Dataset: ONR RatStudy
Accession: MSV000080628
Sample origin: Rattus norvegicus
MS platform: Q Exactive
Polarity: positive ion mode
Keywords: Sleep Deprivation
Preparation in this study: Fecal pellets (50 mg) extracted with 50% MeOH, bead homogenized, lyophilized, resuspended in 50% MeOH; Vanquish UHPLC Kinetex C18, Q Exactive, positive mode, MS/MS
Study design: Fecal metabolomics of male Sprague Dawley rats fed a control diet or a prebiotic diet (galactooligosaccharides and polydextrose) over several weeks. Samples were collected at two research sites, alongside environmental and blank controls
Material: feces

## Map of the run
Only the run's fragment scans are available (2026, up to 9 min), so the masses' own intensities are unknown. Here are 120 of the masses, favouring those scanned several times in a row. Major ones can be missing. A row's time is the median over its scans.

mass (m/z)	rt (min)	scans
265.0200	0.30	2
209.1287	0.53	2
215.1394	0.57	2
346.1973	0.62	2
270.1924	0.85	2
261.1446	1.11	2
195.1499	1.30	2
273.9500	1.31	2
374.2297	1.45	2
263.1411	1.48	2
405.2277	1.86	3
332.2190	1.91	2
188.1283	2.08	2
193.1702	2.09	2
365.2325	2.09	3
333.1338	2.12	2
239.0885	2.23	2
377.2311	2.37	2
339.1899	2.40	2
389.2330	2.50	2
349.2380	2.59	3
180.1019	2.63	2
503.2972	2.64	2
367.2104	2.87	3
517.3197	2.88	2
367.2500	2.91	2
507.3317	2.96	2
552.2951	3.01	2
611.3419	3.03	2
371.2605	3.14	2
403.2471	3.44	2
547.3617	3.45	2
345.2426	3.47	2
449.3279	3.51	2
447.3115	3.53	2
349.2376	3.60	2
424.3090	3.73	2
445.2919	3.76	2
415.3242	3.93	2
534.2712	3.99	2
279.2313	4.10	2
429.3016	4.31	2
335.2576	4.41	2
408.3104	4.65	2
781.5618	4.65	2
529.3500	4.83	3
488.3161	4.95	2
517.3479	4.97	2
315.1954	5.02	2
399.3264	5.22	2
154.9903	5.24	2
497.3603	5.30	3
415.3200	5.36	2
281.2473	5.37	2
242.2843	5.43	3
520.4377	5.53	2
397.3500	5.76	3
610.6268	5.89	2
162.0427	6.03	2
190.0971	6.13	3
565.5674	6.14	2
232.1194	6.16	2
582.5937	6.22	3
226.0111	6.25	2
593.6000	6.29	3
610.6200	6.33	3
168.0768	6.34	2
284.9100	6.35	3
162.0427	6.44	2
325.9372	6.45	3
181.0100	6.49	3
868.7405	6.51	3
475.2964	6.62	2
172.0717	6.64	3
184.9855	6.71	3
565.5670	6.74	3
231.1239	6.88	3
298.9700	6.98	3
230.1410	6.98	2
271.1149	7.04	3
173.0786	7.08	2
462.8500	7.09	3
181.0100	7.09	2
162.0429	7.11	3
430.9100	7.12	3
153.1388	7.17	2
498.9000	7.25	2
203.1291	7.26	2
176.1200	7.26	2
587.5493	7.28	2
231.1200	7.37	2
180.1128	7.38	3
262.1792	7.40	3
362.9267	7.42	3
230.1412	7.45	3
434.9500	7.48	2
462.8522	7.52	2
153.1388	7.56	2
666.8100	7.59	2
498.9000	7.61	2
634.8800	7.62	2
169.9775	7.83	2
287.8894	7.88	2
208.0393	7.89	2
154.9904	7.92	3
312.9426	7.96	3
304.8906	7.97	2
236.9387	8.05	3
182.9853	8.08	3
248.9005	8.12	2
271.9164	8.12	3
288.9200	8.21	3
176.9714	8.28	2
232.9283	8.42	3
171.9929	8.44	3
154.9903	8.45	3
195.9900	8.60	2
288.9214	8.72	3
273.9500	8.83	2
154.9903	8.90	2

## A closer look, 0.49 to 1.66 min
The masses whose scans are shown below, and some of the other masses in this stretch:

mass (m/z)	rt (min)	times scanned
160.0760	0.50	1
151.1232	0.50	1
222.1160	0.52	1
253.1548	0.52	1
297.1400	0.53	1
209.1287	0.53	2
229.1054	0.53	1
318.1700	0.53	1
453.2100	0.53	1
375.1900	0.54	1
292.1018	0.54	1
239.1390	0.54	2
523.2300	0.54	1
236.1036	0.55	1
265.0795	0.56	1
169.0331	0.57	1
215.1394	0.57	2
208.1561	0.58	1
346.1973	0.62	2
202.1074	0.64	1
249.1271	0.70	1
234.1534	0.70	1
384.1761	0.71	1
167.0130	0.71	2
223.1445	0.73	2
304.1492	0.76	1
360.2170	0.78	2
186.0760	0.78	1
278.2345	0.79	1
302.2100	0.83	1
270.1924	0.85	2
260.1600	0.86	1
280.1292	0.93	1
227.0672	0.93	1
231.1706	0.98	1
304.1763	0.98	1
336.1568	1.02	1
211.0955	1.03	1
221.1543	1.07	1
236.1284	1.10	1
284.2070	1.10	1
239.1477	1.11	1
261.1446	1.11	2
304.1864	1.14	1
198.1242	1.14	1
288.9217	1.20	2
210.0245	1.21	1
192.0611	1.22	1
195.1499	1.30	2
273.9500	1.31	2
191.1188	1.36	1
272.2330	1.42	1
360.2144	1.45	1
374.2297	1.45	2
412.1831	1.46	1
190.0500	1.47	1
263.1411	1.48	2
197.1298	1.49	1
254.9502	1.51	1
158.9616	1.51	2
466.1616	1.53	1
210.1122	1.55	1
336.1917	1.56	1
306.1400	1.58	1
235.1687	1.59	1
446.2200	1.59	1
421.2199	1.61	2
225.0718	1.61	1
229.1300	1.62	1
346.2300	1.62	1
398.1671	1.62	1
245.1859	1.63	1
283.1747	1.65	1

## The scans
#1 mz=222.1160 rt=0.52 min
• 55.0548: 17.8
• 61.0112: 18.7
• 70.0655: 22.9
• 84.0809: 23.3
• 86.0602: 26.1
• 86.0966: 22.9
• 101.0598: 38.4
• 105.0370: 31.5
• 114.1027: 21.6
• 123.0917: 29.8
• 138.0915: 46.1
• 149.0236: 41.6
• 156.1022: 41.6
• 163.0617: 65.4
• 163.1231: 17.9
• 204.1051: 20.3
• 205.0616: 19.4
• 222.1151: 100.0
Ion C9H20NO3S+, likely [M+H]+ of C9H19NO3S; structure open. A better scan would help confirm this. (p = 0.91).
Peak formulas, by exact mass: 55.0548: C4H7+ | 61.0112: C2H5S+ | 70.0655: C4H8N+ | 84.0809: C5H10N+ | 86.0602: C4H8NO+ | 86.0966: C5H12N+ | 101.0598: C5H9O2+ | 105.0370: C4H9OS+ | 138.0915: C8H12NO+ | 156.1022: C8H14NO2+ | 204.1051: C9H18NO2S+ loss of H2O | 222.1151: C9H20NO3S+ precursor

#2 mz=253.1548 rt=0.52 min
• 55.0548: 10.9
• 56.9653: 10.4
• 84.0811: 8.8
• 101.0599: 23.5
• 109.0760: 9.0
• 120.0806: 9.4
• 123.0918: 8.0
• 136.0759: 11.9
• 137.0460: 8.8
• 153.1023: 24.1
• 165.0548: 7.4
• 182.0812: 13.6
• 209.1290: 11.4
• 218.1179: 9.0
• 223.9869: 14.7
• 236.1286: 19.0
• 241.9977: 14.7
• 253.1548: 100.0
Tentatively NCCCCNC(Cc1ccc(O)cc1)C(=O)O (C13H20N2O3, [M+H]+). (p = 0.66).
Peak formulas, by exact mass: 55.0548: C4H7+ | 84.0811: C5H10N+ | 101.0599: C5H9O2+ | 109.0760: C6H9N2+ | 120.0806: C8H10N+ | 123.0918: C7H11N2+ | 136.0759: C8H10NO+ | 153.1023: C8H13N2O+ | 165.0548: C9H9O3+ loss of C4H12N2 | 182.0812: C9H12NO3+ loss of C4H9N | 209.1290: C11H17N2O2+ loss of C2H4O | 218.1179: C13H16NO2+ loss of H2O + NH3 | 236.1286: C13H18NO3+ loss of NH3 | 253.1548: C13H21N2O3+ precursor
Candidates for C13H20N2O3 [M+H]+, with the chance of each: 0.66 NCCCCNC(Cc1ccc(O)cc1)C(=O)O | 0.34 other

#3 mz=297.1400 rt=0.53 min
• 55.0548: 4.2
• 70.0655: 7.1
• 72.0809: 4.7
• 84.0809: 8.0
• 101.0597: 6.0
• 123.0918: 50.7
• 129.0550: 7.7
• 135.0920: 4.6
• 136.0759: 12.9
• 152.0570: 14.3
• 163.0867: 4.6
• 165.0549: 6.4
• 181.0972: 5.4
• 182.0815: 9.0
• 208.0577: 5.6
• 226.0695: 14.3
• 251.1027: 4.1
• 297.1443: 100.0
By mass alone: 135.0920 C8H11N2+, 123.0918 C7H11N2+, 84.0809 C5H10N+, 72.0809 C4H10N+, 70.0655 C4H8N+, 55.0548 C4H7+.

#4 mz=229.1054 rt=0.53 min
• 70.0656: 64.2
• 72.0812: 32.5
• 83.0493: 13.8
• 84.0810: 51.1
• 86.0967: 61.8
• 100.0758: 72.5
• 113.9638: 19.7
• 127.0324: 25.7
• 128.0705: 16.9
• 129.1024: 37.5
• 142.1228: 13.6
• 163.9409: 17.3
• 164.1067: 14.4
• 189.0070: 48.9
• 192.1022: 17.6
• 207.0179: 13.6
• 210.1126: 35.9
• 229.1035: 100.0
By mass alone: 86.0967 C5H12N+, 84.0810 C5H10N+, 72.0812 C4H10N+, 70.0656 C4H8N+.

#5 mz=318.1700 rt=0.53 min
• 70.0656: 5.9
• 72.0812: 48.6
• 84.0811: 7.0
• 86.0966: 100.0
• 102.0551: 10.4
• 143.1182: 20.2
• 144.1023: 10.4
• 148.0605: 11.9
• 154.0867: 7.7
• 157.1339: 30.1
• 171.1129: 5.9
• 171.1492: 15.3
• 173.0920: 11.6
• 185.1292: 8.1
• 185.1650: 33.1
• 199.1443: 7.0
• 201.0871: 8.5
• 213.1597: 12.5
Ion formula probably C18H24NO4+. A better scan would help confirm this. (p = 0.71).
Peak formulas, by exact mass: 70.0656: C4H8N+ | 72.0812: C4H10N+ | 84.0811: C5H10N+ | 86.0966: C5H12N+ | 102.0551: C4H8NO2+ | 144.1023: C7H14NO2+ | 148.0605: C5H10NO4+ | 154.0867: C8H12NO2+

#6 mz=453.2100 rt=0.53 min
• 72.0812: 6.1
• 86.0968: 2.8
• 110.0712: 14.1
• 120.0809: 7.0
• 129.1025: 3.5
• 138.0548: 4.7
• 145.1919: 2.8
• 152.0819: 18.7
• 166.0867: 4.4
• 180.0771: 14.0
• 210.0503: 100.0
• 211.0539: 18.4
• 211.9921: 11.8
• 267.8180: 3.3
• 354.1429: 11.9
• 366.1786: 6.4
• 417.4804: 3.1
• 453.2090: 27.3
By mass alone: 120.0809 C8H10N+, 72.0812 C4H10N+.

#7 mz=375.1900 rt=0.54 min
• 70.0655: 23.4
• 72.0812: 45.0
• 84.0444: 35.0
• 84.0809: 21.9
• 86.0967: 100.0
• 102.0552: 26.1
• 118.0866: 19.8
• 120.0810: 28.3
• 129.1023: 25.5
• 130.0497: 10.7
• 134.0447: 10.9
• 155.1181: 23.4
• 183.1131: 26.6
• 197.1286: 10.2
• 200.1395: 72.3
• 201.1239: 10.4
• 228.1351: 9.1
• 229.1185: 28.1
Tentatively Leu-Asp-Gln, CC(C)CC(N)C(=O)NC(CC(=O)O)C(=O)NC(CCC(N)=O)C(=O)O or a related isomer (C15H26N4O7, [M+H]+). (p = 0.52).
Peak formulas, by exact mass: 70.0655: C4H8N+ | 72.0812: C4H10N+ | 84.0444: C4H6NO+ | 84.0809: C5H10N+ | 86.0967: C5H12N+ | 102.0552: C4H8NO2+ | 118.0866: C5H12NO2+ | 120.0810: C8H10N+ | 129.1023: C6H13N2O+ | 130.0497: C5H8NO3+ | 134.0447: C4H8NO4+ | 155.1181: C8H15N2O+ | 183.1131: C9H15N2O2+ | 197.1286: C10H17N2O2+ | 200.1395: C9H18N3O2+ | 201.1239: C9H17N2O3+ | 228.1351: C10H18N3O3+ | 229.1185: C10H17N2O4+

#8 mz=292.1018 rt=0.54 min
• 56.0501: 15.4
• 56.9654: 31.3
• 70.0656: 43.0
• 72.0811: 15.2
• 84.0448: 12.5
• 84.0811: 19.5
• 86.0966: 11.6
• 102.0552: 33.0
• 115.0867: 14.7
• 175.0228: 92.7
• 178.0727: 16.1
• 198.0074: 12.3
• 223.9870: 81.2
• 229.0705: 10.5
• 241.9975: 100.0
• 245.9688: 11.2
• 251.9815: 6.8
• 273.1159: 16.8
By mass alone: 115.0867 C5H11N2O+, 102.0552 C4H8NO2+, 86.0966 C5H12N+, 84.0811 C5H10N+, 84.0448 C4H6NO+, 72.0811 C4H10N+, 70.0656 C4H8N+, 56.0501 C3H6N+.

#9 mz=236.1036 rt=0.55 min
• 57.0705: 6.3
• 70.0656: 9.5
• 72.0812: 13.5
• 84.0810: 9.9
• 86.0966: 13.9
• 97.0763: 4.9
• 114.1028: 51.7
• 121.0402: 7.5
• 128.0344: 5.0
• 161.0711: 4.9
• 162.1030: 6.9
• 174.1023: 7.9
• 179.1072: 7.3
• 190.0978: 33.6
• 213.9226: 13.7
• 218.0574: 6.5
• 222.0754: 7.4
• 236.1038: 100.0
The ion is C11H14N3O3+. A better scan would help confirm this.

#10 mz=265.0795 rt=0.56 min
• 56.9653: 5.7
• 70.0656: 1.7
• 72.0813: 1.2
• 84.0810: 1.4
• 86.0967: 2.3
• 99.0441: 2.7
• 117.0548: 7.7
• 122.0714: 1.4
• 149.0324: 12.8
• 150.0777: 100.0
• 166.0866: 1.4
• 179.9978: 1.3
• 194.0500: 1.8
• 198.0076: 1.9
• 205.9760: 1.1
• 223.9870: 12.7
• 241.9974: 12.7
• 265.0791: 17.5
The ion is C10H14N2NaO5+. A better scan would help confirm this.

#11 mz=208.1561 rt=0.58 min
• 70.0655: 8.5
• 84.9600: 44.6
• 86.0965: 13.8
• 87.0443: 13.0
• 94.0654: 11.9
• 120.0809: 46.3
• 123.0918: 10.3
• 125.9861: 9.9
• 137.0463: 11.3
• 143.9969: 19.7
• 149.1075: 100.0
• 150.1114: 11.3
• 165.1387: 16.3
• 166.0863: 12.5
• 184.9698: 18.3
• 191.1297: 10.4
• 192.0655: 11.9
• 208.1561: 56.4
Ion formula probably C10H18N5+. (p = 0.53).
Peak formulas, by exact mass: 70.0655: C4H8N+ | 86.0965: C5H12N+ | 94.0654: C6H8N+ | 120.0809: C8H10N+ loss of C2H8N4 | 123.0918: C7H11N2+ loss of C3H7N3 | 149.1075: C9H13N2+ loss of CH5N3 | 191.1297: C10H15N4+ loss of NH3 | 208.1561: C10H18N5+ precursor

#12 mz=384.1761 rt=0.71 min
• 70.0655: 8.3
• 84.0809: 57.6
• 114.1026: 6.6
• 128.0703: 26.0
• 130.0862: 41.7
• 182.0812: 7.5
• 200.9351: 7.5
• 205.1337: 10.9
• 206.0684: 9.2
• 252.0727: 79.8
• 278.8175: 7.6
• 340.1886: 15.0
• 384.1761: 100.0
Formula candidates: C17H26N3O7+, score 0.13. By mass alone: 84.0809 C5H10N+, 70.0655 C4H8N+.

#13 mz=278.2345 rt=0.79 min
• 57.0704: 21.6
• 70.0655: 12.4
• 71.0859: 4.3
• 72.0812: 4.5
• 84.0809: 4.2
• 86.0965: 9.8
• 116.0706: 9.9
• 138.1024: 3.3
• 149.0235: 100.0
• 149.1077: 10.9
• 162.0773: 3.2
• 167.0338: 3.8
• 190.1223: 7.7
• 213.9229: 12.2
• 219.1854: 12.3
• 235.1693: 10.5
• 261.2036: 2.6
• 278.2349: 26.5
By mass alone: 86.0965 C5H12N+, 70.0655 C4H8N+, 57.0704 C4H9+.

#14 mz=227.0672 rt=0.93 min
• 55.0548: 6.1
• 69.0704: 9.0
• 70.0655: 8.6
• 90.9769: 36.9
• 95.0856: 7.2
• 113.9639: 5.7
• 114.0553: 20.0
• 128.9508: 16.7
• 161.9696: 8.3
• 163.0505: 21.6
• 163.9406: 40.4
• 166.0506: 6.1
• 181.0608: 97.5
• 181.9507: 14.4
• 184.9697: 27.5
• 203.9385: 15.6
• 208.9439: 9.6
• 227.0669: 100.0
Neutral losses: CH2O2 to 181.0608, CH2O2 + H2O to 163.0505. By mass alone: 114.0553 C5H8NO2+, 70.0655 C4H8N+, 69.0704 C5H9+, 55.0548 C4H7+.

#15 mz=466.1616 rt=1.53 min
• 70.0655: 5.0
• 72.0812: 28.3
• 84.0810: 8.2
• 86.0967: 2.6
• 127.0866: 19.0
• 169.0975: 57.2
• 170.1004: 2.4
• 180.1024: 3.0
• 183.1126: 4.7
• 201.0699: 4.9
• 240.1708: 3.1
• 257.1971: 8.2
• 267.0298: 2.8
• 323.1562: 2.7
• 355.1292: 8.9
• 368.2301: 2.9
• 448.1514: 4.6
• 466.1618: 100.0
Formula candidates: C24H24N3O7+, score 0.48; C19H29N3NaO7S+, score 0.09. By mass alone: 84.0810 C5H10N+, 72.0812 C4H10N+, 70.0655 C4H8N+.

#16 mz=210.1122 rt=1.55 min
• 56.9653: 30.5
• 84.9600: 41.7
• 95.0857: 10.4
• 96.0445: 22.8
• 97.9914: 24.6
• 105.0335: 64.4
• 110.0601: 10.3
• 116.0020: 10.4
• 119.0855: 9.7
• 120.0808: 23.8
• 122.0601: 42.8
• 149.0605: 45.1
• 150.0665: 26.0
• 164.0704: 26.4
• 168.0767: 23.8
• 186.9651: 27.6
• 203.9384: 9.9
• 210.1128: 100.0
Ion C11H16NO3+, likely [M+H]+ of C11H15NO3; structure open. (p = 0.80).
Peak formulas, by exact mass: 95.0857: C7H11+ | 96.0445: C5H6NO+ | 105.0335: C7H5O+ | 110.0601: C6H8NO+ | 119.0855: C9H11+ loss of C2H5NO3 | 120.0808: C8H10N+ loss of C3H6O3 | 122.0601: C7H8NO+ loss of C4H8O2 | 149.0605: C9H9O2+ loss of C2H7NO | 164.0704: C9H10NO2+ loss of C2H6O | 210.1128: C11H16NO3+ precursor

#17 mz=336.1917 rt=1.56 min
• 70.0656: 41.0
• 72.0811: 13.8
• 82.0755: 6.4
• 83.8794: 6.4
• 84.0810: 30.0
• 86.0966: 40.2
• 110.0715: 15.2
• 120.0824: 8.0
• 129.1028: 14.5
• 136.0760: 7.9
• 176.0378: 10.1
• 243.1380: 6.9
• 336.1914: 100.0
Ion formula probably C17H26N3O4+. Another ion of the same compound would help confirm this. (p = 0.53).
Peak formulas, by exact mass: 70.0656: C4H8N+ | 72.0811: C4H10N+ | 84.0810: C5H10N+ | 86.0966: C5H12N+ | 110.0715: C5H8N3+ | 129.1028: C6H13N2O+ | 136.0760: C8H10NO+ | 243.1380: C16H19O2+ loss of CH7N3O2 | 336.1914: C17H26N3O4+ precursor

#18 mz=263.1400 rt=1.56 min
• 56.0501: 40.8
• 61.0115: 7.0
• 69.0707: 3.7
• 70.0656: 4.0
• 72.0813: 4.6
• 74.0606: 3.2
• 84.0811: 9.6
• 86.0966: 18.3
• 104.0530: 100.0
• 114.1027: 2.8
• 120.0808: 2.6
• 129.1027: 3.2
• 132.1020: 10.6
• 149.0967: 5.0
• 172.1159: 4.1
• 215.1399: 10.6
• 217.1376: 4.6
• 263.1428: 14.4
Ion formula probably C14H19N2O3+. A better scan would help confirm this. Some main peaks are unassigned, so the spectrum may be mixed.

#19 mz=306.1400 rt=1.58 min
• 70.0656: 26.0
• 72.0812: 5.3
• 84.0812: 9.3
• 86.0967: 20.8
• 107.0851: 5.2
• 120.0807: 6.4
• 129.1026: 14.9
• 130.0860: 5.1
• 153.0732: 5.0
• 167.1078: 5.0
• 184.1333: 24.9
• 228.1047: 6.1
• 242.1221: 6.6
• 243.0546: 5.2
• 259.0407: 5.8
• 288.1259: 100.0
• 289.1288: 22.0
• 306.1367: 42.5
By mass alone: 167.1078 C10H15O2+, 107.0851 C8H11+, 86.0967 C5H12N+, 84.0812 C5H10N+, 72.0812 C4H10N+, 70.0656 C4H8N+.

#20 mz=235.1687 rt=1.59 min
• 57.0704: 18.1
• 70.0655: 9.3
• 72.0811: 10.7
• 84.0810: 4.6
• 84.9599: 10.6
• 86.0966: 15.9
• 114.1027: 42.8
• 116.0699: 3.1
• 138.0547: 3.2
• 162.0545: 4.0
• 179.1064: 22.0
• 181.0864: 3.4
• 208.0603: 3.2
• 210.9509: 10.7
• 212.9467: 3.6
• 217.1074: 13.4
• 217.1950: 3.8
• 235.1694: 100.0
Neutral losses: C4H8 to 179.1064. By mass alone: 86.0966 C5H12N+, 84.0810 C5H10N+, 72.0811 C4H10N+, 70.0655 C4H8N+, 57.0704 C4H9+.

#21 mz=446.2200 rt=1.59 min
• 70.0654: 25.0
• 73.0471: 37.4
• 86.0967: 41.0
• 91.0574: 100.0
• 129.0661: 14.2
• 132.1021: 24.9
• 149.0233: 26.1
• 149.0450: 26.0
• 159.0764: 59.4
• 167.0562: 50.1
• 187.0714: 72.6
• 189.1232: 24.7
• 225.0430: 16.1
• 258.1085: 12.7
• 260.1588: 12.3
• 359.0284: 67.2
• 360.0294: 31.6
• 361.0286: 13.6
By mass alone: 159.0764 C6H11N2O3+, 86.0967 C5H12N+, 70.0654 C4H8N+.

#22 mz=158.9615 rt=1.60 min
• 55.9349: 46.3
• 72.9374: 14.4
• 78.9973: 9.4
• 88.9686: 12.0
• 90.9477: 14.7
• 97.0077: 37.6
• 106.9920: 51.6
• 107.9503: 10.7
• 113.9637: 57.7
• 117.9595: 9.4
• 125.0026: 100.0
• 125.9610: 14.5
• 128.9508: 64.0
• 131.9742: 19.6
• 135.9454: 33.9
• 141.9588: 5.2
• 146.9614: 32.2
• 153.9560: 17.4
Reads as salt cluster ion. (p = 0.80)

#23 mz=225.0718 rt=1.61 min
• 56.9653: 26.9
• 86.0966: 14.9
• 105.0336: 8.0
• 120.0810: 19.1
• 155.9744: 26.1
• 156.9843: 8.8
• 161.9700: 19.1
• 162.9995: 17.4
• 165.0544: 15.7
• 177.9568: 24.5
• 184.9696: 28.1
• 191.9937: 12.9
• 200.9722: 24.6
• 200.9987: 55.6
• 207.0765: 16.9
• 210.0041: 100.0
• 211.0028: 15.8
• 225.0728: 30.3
Not annotated.

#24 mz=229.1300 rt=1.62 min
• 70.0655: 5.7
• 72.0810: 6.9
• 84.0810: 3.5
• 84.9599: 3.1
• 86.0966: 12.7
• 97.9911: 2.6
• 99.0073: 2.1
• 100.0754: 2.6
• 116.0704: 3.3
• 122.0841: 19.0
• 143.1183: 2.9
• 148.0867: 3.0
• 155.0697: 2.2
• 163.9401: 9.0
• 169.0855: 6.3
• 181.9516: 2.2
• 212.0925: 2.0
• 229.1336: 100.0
By mass alone: 116.0704 C5H10NO2+, 86.0966 C5H12N+, 84.0810 C5H10N+, 72.0810 C4H10N+, 70.0655 C4H8N+.

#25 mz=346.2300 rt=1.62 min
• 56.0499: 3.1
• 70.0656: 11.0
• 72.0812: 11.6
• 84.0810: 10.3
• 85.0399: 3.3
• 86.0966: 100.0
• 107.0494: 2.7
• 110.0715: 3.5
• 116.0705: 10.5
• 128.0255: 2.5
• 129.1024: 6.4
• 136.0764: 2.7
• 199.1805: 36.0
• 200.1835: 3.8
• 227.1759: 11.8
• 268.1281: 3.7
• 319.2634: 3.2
By mass alone: 116.0705 C5H10NO2+, 86.0966 C5H12N+, 84.0810 C5H10N+, 72.0812 C4H10N+, 70.0656 C4H8N+.

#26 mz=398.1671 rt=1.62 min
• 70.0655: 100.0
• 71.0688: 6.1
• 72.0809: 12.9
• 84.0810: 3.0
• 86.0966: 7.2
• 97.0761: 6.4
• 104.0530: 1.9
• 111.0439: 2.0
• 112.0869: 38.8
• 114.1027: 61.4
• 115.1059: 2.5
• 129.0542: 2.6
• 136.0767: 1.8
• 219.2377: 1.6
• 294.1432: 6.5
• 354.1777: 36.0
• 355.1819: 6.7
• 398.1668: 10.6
Formula candidates: C16H24N5O7+, score 0.17. Neutral losses: CO2 to 354.1777. By mass alone: 97.0761 C5H9N2+, 86.0966 C5H12N+, 72.0809 C4H10N+, 70.0655 C4H8N+.

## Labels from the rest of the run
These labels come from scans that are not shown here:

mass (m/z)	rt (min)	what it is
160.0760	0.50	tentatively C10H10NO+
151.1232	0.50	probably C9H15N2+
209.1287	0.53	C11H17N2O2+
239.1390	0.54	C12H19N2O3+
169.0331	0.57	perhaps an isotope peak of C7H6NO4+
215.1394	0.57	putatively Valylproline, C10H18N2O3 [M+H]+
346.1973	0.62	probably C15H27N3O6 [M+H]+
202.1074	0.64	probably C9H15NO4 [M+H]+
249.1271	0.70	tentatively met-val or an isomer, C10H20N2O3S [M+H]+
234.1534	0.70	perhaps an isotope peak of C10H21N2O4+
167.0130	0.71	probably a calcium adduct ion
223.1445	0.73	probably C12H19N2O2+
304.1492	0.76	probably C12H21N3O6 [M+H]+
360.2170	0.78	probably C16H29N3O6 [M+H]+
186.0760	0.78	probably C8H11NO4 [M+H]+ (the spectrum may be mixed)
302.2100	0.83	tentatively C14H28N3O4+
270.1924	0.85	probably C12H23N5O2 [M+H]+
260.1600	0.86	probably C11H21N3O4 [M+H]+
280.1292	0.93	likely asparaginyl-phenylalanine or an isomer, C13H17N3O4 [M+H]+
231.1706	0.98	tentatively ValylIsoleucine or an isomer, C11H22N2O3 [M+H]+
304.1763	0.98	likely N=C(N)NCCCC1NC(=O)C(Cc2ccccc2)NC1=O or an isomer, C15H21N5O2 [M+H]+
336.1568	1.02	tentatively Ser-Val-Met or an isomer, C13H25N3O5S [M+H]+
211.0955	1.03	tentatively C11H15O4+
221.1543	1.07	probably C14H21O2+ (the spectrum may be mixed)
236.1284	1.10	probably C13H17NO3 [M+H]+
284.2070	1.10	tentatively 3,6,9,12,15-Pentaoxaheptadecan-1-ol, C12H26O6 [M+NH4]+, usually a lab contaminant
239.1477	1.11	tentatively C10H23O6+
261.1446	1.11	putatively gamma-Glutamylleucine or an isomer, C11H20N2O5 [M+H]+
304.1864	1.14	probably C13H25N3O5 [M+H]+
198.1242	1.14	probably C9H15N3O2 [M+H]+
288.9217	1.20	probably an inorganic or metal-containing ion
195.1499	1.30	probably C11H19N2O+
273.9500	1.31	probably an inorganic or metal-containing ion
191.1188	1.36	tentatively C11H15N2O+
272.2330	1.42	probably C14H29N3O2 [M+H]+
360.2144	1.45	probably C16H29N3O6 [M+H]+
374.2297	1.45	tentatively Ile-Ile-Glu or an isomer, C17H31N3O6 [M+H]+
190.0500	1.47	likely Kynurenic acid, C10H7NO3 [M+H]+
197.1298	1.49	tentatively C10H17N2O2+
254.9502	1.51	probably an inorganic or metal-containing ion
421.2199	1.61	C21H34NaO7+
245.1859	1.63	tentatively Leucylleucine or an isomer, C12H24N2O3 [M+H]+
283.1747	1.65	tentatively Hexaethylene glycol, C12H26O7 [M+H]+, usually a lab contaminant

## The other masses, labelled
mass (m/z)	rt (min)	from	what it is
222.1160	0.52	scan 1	probably C9H19NO3S [M+H]+
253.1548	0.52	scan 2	tentatively NCCCCNC(Cc1ccc(O)cc1)C(=O)O, C13H20N2O3 [M+H]+
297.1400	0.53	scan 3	unknown
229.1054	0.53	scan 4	unknown
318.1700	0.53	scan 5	tentatively C18H24NO4+
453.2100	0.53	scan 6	unknown
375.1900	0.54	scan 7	tentatively Leu-Asp-Gln or an isomer, C15H26N4O7 [M+H]+
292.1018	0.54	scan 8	unknown
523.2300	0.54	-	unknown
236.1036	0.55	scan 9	probably C11H14N3O3+
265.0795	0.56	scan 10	probably C10H14N2NaO5+
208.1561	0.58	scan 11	tentatively C10H18N5+
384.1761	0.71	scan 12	unknown
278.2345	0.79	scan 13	unknown
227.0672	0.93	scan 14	unknown
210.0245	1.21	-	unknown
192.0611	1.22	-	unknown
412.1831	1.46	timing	probably [M+K]+ of the molecule that gives 374.2297 (tentatively Ile-Ile-Glu or an isomer)
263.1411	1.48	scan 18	tentatively C14H19N2O3+ (the spectrum may be mixed)
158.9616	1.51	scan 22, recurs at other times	probably a salt cluster ion (perhaps background, or a peak's tail)
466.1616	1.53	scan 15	unknown
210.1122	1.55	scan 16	probably C11H15NO3 [M+H]+
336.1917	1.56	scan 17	tentatively C17H26N3O4+
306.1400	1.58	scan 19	unknown
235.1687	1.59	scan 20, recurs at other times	unknown (perhaps background, or a peak's tail)
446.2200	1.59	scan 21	unknown
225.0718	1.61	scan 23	unknown
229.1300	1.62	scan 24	unknown
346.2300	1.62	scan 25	unknown
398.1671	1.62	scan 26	unknown

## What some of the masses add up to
- At 1.45 min, 2 masses probably come from one molecule, tentatively Ile-Ile-Glu or an isomer (C17H31N3O6): 374.2297 [M+H]+ and 412.1831 [M+K]+.